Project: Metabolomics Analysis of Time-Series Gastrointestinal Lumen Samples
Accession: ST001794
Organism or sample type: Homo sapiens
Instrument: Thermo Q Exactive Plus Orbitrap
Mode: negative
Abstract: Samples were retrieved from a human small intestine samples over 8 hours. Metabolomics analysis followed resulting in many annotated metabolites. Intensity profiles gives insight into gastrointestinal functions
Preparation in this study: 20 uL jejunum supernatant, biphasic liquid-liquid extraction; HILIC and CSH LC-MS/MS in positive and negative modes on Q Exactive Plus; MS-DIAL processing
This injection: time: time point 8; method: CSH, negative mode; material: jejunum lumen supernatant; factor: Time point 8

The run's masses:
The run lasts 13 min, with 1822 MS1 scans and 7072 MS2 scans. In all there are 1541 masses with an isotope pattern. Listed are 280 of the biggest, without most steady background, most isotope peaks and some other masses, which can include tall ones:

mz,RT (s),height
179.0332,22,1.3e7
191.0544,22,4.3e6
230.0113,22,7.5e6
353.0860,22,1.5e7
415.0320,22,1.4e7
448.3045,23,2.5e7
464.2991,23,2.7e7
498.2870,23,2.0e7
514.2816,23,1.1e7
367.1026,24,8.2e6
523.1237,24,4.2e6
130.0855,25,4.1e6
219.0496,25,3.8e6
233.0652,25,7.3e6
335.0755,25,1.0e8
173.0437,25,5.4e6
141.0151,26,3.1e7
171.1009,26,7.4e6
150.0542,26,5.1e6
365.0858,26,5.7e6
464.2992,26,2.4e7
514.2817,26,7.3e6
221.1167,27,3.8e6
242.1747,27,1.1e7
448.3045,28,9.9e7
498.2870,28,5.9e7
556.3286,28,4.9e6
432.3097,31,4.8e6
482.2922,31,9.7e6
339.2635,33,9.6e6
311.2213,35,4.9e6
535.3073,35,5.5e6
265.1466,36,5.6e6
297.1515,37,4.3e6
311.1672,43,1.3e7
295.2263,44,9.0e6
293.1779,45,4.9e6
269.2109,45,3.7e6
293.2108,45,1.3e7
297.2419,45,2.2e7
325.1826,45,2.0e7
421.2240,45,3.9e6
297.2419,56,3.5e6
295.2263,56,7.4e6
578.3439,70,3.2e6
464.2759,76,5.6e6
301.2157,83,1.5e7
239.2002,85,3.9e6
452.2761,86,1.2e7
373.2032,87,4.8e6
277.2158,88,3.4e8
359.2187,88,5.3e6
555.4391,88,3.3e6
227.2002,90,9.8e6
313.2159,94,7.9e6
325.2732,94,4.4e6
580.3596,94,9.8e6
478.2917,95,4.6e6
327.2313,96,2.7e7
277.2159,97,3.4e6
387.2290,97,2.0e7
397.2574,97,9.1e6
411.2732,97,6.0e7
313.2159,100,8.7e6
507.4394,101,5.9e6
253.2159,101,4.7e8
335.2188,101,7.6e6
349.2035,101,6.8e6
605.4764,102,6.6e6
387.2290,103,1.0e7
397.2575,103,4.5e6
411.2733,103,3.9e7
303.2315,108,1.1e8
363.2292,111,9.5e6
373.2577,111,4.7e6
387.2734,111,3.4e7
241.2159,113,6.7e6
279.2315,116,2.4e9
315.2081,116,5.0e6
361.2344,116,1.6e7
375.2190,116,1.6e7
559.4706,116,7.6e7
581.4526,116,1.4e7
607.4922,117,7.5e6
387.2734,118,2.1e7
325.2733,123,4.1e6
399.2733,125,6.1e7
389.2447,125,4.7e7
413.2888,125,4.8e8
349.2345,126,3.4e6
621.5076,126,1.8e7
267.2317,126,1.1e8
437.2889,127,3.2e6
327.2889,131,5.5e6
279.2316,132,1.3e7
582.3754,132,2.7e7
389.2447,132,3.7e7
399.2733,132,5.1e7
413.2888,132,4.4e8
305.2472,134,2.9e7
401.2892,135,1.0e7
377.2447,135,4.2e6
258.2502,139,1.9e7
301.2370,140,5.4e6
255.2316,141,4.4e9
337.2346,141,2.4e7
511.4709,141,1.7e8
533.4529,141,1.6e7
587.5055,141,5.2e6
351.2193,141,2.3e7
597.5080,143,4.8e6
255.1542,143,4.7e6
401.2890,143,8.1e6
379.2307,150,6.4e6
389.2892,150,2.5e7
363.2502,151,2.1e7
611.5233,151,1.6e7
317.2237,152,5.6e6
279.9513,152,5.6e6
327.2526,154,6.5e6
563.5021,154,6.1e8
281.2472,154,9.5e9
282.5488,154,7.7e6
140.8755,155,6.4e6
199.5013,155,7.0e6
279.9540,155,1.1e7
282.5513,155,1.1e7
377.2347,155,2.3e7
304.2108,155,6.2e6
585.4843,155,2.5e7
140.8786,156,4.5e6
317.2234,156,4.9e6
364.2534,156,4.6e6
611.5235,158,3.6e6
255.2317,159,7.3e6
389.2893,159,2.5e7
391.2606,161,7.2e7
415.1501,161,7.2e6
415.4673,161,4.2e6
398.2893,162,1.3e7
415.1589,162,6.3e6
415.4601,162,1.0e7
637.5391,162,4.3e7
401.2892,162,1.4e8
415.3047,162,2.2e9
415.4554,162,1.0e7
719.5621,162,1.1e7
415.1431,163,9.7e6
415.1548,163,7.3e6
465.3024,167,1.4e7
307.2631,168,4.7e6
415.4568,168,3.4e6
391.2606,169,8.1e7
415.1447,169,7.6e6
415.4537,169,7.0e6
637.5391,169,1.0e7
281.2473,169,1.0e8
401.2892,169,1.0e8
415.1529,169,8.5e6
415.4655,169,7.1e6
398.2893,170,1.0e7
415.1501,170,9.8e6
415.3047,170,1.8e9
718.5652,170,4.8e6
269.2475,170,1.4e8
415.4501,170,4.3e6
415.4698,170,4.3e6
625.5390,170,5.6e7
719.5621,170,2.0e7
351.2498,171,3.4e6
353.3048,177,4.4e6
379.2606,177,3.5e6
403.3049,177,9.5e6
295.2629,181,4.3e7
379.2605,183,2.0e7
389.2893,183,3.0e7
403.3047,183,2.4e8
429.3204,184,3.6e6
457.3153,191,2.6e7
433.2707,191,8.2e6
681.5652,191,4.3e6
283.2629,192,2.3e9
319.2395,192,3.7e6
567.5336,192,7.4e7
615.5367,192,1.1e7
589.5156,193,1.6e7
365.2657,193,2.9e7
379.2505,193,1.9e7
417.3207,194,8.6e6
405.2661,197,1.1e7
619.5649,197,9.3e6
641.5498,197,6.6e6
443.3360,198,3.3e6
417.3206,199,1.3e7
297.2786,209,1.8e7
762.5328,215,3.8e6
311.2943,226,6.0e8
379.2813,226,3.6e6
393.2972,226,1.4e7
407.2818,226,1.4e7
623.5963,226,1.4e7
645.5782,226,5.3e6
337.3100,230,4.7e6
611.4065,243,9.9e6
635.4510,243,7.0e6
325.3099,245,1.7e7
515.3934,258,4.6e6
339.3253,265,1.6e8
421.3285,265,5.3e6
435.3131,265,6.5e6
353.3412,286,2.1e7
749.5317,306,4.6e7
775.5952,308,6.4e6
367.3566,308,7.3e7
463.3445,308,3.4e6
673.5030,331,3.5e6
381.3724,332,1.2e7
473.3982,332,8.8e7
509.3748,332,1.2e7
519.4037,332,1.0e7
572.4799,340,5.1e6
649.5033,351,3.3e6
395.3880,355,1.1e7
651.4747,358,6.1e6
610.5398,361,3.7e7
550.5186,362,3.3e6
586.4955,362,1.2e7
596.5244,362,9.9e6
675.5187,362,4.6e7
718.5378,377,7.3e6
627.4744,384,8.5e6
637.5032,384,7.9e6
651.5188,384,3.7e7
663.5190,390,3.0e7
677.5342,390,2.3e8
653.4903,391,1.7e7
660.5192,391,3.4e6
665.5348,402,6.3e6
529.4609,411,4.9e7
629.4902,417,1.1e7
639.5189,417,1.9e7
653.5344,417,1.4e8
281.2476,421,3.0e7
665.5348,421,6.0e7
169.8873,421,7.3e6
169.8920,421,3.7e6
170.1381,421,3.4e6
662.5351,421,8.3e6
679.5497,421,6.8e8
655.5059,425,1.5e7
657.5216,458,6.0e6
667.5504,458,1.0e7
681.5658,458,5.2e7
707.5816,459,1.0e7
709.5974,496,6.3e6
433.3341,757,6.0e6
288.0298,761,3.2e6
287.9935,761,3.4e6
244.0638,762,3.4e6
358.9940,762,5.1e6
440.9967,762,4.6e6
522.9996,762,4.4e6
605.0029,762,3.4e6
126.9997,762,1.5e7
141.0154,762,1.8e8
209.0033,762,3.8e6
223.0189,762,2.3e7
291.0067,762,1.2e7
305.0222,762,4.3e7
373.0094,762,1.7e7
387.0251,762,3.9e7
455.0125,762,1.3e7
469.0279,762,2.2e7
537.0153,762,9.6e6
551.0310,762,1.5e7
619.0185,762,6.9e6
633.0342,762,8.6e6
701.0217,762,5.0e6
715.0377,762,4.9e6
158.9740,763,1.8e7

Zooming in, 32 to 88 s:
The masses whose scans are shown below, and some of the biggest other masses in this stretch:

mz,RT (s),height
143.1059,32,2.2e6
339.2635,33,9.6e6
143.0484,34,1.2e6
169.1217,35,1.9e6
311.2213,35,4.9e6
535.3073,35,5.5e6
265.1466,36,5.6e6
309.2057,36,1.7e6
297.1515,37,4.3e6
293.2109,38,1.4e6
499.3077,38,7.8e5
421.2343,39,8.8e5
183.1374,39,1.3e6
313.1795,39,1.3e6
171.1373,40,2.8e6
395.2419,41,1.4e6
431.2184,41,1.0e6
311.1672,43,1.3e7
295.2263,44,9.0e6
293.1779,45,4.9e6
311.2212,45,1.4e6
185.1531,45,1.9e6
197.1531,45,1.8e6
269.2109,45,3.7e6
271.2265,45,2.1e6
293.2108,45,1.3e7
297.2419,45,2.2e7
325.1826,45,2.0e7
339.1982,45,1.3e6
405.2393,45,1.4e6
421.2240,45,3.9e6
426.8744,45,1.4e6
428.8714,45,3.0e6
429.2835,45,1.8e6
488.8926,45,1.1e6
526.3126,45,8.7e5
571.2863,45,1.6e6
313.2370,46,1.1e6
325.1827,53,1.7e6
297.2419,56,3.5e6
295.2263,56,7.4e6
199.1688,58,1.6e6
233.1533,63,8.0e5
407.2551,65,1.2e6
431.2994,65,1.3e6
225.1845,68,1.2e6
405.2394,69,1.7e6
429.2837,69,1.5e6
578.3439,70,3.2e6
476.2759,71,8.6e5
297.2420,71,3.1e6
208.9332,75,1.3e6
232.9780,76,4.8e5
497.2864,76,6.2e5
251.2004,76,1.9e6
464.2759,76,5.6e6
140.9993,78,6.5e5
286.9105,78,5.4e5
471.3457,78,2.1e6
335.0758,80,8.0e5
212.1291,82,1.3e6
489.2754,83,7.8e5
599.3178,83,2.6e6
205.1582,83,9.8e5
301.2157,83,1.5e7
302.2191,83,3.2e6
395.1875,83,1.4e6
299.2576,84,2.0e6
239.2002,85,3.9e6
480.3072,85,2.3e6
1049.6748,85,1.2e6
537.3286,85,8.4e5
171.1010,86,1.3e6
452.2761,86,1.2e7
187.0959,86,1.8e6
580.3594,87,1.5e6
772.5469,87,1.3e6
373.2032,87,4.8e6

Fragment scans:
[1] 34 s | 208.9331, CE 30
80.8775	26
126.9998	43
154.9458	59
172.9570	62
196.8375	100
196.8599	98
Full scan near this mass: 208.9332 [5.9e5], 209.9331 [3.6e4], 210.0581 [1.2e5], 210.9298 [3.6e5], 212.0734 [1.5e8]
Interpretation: Ion formula probably C7H4Cl3O-. A better scan would help confirm this. Much of the strong signal is not assigned to this ion.

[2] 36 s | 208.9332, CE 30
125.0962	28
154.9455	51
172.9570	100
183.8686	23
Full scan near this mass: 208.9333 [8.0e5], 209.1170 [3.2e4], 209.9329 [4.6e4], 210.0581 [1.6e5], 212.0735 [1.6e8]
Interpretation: Ion formula probably C7H4Cl3O-. A better scan would help confirm this.

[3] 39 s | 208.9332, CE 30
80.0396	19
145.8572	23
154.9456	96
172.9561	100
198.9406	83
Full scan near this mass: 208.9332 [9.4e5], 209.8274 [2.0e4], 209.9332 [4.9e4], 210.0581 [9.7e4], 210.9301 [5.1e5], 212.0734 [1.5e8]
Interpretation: Ion C7H4Cl3O-, likely [M-H]- of C7H5Cl3O; structure open. Estimated probability 0.71.
Fragment ions:
- 172.9561 = C7H3Cl2O-

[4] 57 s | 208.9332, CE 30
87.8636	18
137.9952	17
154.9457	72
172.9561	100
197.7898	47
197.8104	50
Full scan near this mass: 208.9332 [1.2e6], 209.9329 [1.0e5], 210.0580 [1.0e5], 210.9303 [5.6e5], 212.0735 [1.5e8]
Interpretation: Likely inorganic or metal-containing ion. Estimated probability 0.80.

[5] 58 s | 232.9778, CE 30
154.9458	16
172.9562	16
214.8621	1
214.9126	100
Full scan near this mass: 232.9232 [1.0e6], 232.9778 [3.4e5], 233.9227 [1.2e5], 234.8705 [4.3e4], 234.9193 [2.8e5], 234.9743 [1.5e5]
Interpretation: Likely inorganic or metal-containing ion. Estimated probability 0.80. The spectrum may be mixed.

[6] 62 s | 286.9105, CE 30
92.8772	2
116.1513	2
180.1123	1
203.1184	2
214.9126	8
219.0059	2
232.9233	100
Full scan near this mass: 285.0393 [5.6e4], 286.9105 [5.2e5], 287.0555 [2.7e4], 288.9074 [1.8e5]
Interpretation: Likely inorganic or metal-containing ion. Estimated probability 0.65.

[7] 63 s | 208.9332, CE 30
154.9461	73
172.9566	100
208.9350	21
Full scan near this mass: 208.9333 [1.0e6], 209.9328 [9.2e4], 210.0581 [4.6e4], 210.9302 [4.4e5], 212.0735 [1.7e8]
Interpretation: The ion is C7H4Cl3O-. A better scan would help confirm this. Estimated probability 0.97.
Fragment ions:
- 172.9566 = C7H3Cl2O-

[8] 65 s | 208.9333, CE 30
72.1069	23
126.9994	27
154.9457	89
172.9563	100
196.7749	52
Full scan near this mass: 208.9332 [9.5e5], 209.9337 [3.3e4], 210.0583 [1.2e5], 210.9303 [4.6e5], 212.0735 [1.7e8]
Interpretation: Ion C7H4Cl3O-, likely [M-H]- of C7H5Cl3O; structure open. A better scan would help confirm this. Estimated probability 0.74.
Fragment ions:
- 172.9563 = C7H3Cl2O-

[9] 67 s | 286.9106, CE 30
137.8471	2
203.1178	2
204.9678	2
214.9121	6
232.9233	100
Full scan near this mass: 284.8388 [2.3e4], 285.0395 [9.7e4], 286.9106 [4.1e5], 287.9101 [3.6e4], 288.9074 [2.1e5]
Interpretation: Likely metal adduct ion. Estimated probability 0.62.

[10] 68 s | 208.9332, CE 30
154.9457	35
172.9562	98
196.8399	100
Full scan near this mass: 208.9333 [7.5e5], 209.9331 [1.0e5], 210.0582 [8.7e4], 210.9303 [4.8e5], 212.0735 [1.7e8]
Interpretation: Ion formula probably C7H4Cl3O-. Estimated probability 0.70.
Fragment ions:
- 172.9562 = C7H3Cl2O-

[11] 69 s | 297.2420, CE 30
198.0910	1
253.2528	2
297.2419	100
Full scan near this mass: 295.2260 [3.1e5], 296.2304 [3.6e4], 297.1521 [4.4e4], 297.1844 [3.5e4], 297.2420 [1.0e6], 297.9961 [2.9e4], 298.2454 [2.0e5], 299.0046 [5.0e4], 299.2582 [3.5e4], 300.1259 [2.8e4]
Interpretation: The ion is C18H33O3-. Estimated probability 0.98. Class: Fatty Acyls. A better scan would help confirm this.
Fragment ions:
- 253.2528 = C17H33O-
- 297.2419 = C18H33O3- (precursor)

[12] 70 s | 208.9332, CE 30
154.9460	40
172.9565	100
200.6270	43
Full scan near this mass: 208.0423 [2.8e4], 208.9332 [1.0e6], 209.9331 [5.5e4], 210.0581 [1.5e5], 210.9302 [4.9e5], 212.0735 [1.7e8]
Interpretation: Ion C7H4Cl3O-, likely [M-H]- of C7H5Cl3O; structure open. A better scan would help confirm this. Estimated probability 0.80.
Fragment ions:
- 172.9565 = C7H3Cl2O-

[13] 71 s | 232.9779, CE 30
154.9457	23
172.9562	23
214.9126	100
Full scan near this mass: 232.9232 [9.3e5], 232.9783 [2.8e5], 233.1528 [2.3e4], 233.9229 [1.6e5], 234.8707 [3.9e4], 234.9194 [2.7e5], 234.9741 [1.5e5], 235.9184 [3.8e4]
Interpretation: Likely inorganic or metal-containing ion. Estimated probability 0.80. The spectrum may be mixed.

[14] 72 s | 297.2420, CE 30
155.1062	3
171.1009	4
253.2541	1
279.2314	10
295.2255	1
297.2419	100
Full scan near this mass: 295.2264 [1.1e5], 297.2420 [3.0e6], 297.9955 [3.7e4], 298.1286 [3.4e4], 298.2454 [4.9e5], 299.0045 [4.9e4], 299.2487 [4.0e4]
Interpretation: The ion is C18H33O3-. Estimated probability 1.00. Class: Fatty Acyls.
Fragment ions:
- 155.1062 = C9H15O2-
- 171.1009 = C9H15O3-
- 253.2541 = C17H33O-
- 279.2314 = C18H31O2-
- 297.2419 = C18H33O3- (precursor)

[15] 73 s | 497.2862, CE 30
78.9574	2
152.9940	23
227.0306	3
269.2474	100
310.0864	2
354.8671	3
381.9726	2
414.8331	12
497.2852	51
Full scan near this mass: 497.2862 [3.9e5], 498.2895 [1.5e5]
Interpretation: Level 3: LPG 17:0 | C23H47O9P | [M-H]-. Branching and the place of the chain on the backbone are not determined.
Fragment ions:
- 152.9940 = C3H6O5P-
- 269.2474 = C17H33O2-
- 497.2852 = C23H46O9P- (precursor)

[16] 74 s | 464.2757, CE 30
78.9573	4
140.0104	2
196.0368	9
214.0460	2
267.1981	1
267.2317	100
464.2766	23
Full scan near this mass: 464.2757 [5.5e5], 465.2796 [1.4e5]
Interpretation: [M-H]- of LPE 17:1, C22H44NO7P (rule-based lipid annotation).
Fragment ions:
- 196.0368 = C5H11NO5P-
- 267.2317 = C17H31O2-
- 464.2766 = C22H43NO7P- (precursor)

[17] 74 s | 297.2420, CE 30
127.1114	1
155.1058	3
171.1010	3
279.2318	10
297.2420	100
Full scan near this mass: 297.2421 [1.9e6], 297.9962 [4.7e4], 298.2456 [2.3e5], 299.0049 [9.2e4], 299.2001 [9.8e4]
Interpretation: The ion is C18H33O3-. Estimated probability 1.00. Class: Fatty Acyls.
Fragment ions:
- 127.1114 = C8H15O-
- 155.1058 = C9H15O2-
- 171.1010 = C9H15O3-
- 279.2318 = C18H31O2-
- 297.2420 = C18H33O3- (precursor)

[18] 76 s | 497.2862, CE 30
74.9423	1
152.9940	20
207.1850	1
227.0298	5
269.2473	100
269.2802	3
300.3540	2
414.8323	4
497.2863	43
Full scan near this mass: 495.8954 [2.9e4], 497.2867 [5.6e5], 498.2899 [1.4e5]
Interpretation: LPG 17:0, C23H47O9P, [M-H]-; lysophosphatidylglycerol by its class-specific fragments.
Fragment ions:
- 152.9940 = C3H6O5P-
- 227.0298 = C6H12O7P-
- 269.2473 = C17H33O2-
- 497.2863 = C23H46O9P- (precursor)

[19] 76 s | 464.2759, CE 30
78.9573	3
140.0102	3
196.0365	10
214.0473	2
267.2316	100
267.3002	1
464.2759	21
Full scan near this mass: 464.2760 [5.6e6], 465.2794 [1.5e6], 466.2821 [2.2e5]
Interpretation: lysophosphatidylethanolamine; LPE 17:1; C22H44NO7P; [M-H]-.
Fragment ions:
- 196.0365 = C5H11NO5P-
- 267.2316 = C17H31O2-
- 464.2759 = C22H43NO7P- (precursor)

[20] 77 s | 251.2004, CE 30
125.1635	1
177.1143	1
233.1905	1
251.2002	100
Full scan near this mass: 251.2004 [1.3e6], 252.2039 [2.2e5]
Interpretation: Ion C16H27O2-, likely [M-H]- of C16H28O2; structure open.

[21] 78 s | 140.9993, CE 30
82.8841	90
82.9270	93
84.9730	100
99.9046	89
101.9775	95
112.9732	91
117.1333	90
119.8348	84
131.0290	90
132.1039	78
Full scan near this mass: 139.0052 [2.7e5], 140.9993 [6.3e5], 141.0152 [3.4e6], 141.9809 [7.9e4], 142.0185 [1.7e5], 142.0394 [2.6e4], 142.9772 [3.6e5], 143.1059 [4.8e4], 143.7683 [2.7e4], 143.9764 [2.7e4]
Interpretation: Likely inorganic or metal-containing ion. Estimated probability 0.65. The spectrum may be mixed.

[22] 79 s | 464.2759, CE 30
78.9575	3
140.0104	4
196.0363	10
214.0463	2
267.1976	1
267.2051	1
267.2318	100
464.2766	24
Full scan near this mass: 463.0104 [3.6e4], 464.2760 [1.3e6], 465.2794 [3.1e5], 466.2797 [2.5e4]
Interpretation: LPE 17:1, C22H44NO7P, [M-H]-; lysophosphatidylethanolamine by its class-specific fragments.
Fragment ions:
- 196.0363 = C5H11NO5P-
- 267.2318 = C17H31O2-
- 464.2766 = C22H43NO7P- (precursor)

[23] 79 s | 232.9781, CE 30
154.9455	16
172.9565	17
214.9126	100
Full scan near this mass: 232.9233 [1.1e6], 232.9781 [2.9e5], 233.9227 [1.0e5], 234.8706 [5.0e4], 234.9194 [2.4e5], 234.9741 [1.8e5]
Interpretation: Likely inorganic or metal-containing ion. Estimated probability 0.80. The spectrum may be mixed.

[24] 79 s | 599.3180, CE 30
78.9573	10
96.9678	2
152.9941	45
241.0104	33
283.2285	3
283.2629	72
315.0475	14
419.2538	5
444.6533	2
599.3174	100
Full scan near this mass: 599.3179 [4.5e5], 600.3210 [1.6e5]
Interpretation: Level 3: LPI 18:0 | C27H53O12P | [M-H]-.
Fragment ions:
- 78.9573 = O3P-
- 152.9941 = C3H6O5P-
- 241.0104 = C6H10O8P-
- 283.2629 = C18H35O2-
- 419.2538 = C21H40O6P-
- 599.3174 = C27H52O12P- (precursor)

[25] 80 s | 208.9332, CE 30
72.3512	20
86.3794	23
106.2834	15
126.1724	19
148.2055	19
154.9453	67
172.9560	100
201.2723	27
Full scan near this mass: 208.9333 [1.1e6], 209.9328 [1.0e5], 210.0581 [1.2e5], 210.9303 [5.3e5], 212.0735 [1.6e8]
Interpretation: Ion C7H4Cl3O-, likely [M-H]- of C7H5Cl3O; structure open. A better scan would help confirm this. Estimated probability 0.84.
Fragment ions:
- 172.9560 = C7H3Cl2O-

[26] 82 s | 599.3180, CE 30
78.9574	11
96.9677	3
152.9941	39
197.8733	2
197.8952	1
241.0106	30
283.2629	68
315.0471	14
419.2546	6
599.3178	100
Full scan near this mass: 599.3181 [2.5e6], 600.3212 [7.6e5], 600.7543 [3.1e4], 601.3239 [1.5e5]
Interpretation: lysophosphatidylinositol; LPI 18:0; C27H53O12P; [M-H]-.
Fragment ions:
- 78.9574 = O3P-
- 152.9941 = C3H6O5P-
- 241.0106 = C6H10O8P-
- 283.2629 = C18H35O2-
- 419.2546 = C21H40O6P-
- 599.3178 = C27H52O12P- (precursor)

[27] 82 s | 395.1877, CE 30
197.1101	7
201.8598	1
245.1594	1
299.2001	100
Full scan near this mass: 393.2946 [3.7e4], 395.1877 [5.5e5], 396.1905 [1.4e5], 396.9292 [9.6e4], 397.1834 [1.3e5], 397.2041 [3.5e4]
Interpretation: Ion formula probably C21H31O5S-. Estimated probability 0.64.
Fragment ions:
- 299.2001 = C20H27O2-
Chance of each structure for C21H32O5S [M-H]-:
- CCCCCc1cc(O)c(CC=C(C)CCC=C(C)C)c(O)c1S(=O)(=O)O, p=0.11
- something else, p=0.89

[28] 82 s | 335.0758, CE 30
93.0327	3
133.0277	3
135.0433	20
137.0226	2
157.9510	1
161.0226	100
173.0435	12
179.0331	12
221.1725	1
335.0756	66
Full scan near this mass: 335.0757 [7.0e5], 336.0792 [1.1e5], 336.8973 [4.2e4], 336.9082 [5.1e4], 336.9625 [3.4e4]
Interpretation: Ion C16H15O8-, likely [M-H]- of C16H16O8; structure open. Estimated probability 0.87.
Fragment ions:
- 135.0433 = C8H7O2-
- 161.0226 = C9H5O3-
- 173.0435 = C7H9O5-
- 179.0331 = C9H7O4-
- 335.0756 = C16H15O8- (precursor)
Chance of each structure for C16H16O8 [M-H]-:
- 3-Caffeoylquinic acid lactone, O=C(C=Cc1ccc(O)c(O)c1)OC1CC2(O)CC(OC2=O)C1O, p=0.10
- 4-Caffeoyl-1,5-quinide, O=C(C=Cc1ccc(O)c(O)c1)OC1C(O)CC2(O)CC1OC2=O, p=0.09
- 4-o-caffeoylshikimic acid, O=C(C=Cc1ccc(O)c(O)c1)OC1C(O)C=C(C(=O)O)CC1O, p=0.04
- Dactylifric acid, O=C(C=Cc1ccc(O)c(O)c1)OC1C=C(C(=O)O)CC(O)C1O, p=0.04
- O=C(C=Cc1ccc(O)c(O)c1)OC1CC2(O)CC(O)C1OC2=O, p=0.03
- something else, p=0.70

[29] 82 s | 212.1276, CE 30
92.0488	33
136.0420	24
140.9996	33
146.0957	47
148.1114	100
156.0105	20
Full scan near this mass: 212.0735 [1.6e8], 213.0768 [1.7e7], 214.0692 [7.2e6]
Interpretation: Neutral losses: CH2O2 + H2O to 148.1114. Ranked ion formulas (unconfirmed): C11H18NO3- 0.63. Top candidate: [M-H]- of C11H19NO3. If C11H18NO3-: fragment formulas: 148.1114 C10H14N-, 146.0957 C10H12N-, 92.0488 C6H6N-. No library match. The spectrum may be mixed.

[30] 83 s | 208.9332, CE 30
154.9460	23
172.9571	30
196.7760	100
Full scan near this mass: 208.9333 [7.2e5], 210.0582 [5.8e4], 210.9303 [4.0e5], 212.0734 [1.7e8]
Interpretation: Ion formula probably C7H4Cl3O-. A better scan would help confirm this. Much of the strong signal is not assigned to this ion.

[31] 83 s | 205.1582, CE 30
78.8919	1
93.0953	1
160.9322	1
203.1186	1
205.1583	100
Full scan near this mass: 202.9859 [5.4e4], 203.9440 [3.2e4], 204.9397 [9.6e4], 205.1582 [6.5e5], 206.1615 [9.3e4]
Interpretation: Ion formula probably C14H21O-.

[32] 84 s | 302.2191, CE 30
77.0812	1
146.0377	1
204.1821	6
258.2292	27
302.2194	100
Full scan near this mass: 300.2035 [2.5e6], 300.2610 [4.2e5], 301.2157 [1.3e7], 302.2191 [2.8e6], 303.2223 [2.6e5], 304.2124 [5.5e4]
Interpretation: The ion is C20H29O2-. What was isolated is the M+1 isotope of that ion.

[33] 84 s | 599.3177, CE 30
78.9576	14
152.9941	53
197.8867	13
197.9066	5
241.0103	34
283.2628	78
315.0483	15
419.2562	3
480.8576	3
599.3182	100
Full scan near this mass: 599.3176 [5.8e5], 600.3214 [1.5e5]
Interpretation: lysophosphatidylinositol; LPI 18:0; C27H53O12P; [M-H]-.
Fragment ions:
- 78.9576 = O3P-
- 152.9941 = C3H6O5P-
- 241.0103 = C6H10O8P-
- 283.2628 = C18H35O2-
- 419.2562 = C21H40O6P-
- 599.3182 = C27H52O12P- (precursor)

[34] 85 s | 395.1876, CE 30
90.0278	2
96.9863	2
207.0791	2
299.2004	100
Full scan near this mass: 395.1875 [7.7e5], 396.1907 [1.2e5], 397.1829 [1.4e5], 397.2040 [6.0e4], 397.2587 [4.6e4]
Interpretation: Ion formula probably C21H31O5S-. Estimated probability 0.52.
Fragment ions:
- 299.2004 = C20H27O2-

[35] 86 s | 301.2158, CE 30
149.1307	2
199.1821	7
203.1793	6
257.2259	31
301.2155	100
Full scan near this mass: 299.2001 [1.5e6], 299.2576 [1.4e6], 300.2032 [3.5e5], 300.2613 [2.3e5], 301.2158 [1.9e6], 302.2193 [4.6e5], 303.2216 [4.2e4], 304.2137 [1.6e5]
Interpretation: Probably FA 20:5, C20H30O2, as [M-H]-. Estimated probability 0.78.
Fragment ions:
- 203.1793 = C15H23-
- 257.2259 = C19H29-
- 301.2155 = C20H29O2- (precursor)

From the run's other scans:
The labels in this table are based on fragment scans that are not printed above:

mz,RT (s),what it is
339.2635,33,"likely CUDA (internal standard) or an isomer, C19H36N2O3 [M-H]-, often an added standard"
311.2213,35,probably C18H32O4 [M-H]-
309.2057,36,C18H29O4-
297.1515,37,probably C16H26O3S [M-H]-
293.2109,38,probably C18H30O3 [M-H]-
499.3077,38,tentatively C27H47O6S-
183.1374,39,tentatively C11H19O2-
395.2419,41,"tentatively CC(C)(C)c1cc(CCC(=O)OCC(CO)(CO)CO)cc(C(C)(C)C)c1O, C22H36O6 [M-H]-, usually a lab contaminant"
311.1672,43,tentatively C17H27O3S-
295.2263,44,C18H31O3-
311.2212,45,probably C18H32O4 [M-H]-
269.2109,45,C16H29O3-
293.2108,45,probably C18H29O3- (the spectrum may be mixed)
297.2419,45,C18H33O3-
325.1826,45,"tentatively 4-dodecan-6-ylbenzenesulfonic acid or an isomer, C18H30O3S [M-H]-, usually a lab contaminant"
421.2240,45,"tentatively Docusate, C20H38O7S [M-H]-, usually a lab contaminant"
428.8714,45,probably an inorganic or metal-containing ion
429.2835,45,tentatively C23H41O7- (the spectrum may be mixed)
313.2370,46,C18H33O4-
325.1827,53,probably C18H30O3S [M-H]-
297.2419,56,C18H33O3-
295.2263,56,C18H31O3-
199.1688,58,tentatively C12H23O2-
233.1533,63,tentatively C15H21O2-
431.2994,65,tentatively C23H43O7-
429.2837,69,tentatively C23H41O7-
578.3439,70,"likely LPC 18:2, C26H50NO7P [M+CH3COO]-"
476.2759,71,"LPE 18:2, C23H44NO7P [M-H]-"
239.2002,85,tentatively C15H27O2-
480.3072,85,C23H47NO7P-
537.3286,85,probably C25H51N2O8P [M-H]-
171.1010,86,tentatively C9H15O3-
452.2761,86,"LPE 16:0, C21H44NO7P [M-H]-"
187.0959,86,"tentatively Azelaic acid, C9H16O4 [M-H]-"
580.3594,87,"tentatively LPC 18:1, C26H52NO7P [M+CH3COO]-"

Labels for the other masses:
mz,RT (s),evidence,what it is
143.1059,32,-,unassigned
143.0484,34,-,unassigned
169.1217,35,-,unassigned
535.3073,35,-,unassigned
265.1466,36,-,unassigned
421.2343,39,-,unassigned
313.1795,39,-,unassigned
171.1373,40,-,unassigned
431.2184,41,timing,"probably [M+Cl]- of the molecule that gives 395.2419 (C22H36O6), usually a lab contaminant"
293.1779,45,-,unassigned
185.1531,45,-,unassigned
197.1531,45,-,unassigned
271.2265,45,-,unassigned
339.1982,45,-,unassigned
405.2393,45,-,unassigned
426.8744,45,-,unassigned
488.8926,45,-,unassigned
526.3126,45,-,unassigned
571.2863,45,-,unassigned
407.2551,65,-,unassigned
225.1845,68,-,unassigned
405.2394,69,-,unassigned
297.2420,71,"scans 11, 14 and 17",probably C18H33O3-
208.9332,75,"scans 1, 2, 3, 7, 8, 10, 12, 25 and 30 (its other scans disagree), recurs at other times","probably C7H5Cl3O [M-H]- (perhaps background, or a peak's tail)"
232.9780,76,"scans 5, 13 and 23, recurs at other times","probably an inorganic or metal-containing ion (perhaps background, or a peak's tail)"
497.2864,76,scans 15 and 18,"LPG 17:0, C23H47O9P [M-H]-"
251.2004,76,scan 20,probably C16H28O2 [M-H]-
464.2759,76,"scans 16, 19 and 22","LPE 17:1, C22H44NO7P [M-H]-"
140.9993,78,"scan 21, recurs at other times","probably an inorganic or metal-containing ion (perhaps background, or a peak's tail)"
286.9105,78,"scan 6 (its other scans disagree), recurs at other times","probably an inorganic or metal-containing ion (perhaps background, or a peak's tail)"
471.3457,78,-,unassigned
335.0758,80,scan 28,probably C16H16O8 [M-H]-
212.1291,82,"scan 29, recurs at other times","unassigned (perhaps background, or a peak's tail)"
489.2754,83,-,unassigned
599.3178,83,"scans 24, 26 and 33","LPI 18:0, C27H53O12P [M-H]-"
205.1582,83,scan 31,tentatively C14H21O-
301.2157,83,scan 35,"likely FA 20:5, C20H30O2 [M-H]-"
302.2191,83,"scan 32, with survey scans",probably an isotope peak of 301.2157
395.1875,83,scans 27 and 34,tentatively C21H31O5S-
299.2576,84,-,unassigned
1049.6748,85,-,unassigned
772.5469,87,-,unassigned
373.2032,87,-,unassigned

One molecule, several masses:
- At 41 s, 2 masses probably come from one molecule, tentatively CC(C)(C)c1cc(CCC(=O)OCC(CO)(CO)CO)cc(C(C)(C)C)c1O (C22H36O6), usually a lab contaminant: 395.2419 [M-H]- and 431.2184 [M+Cl]-.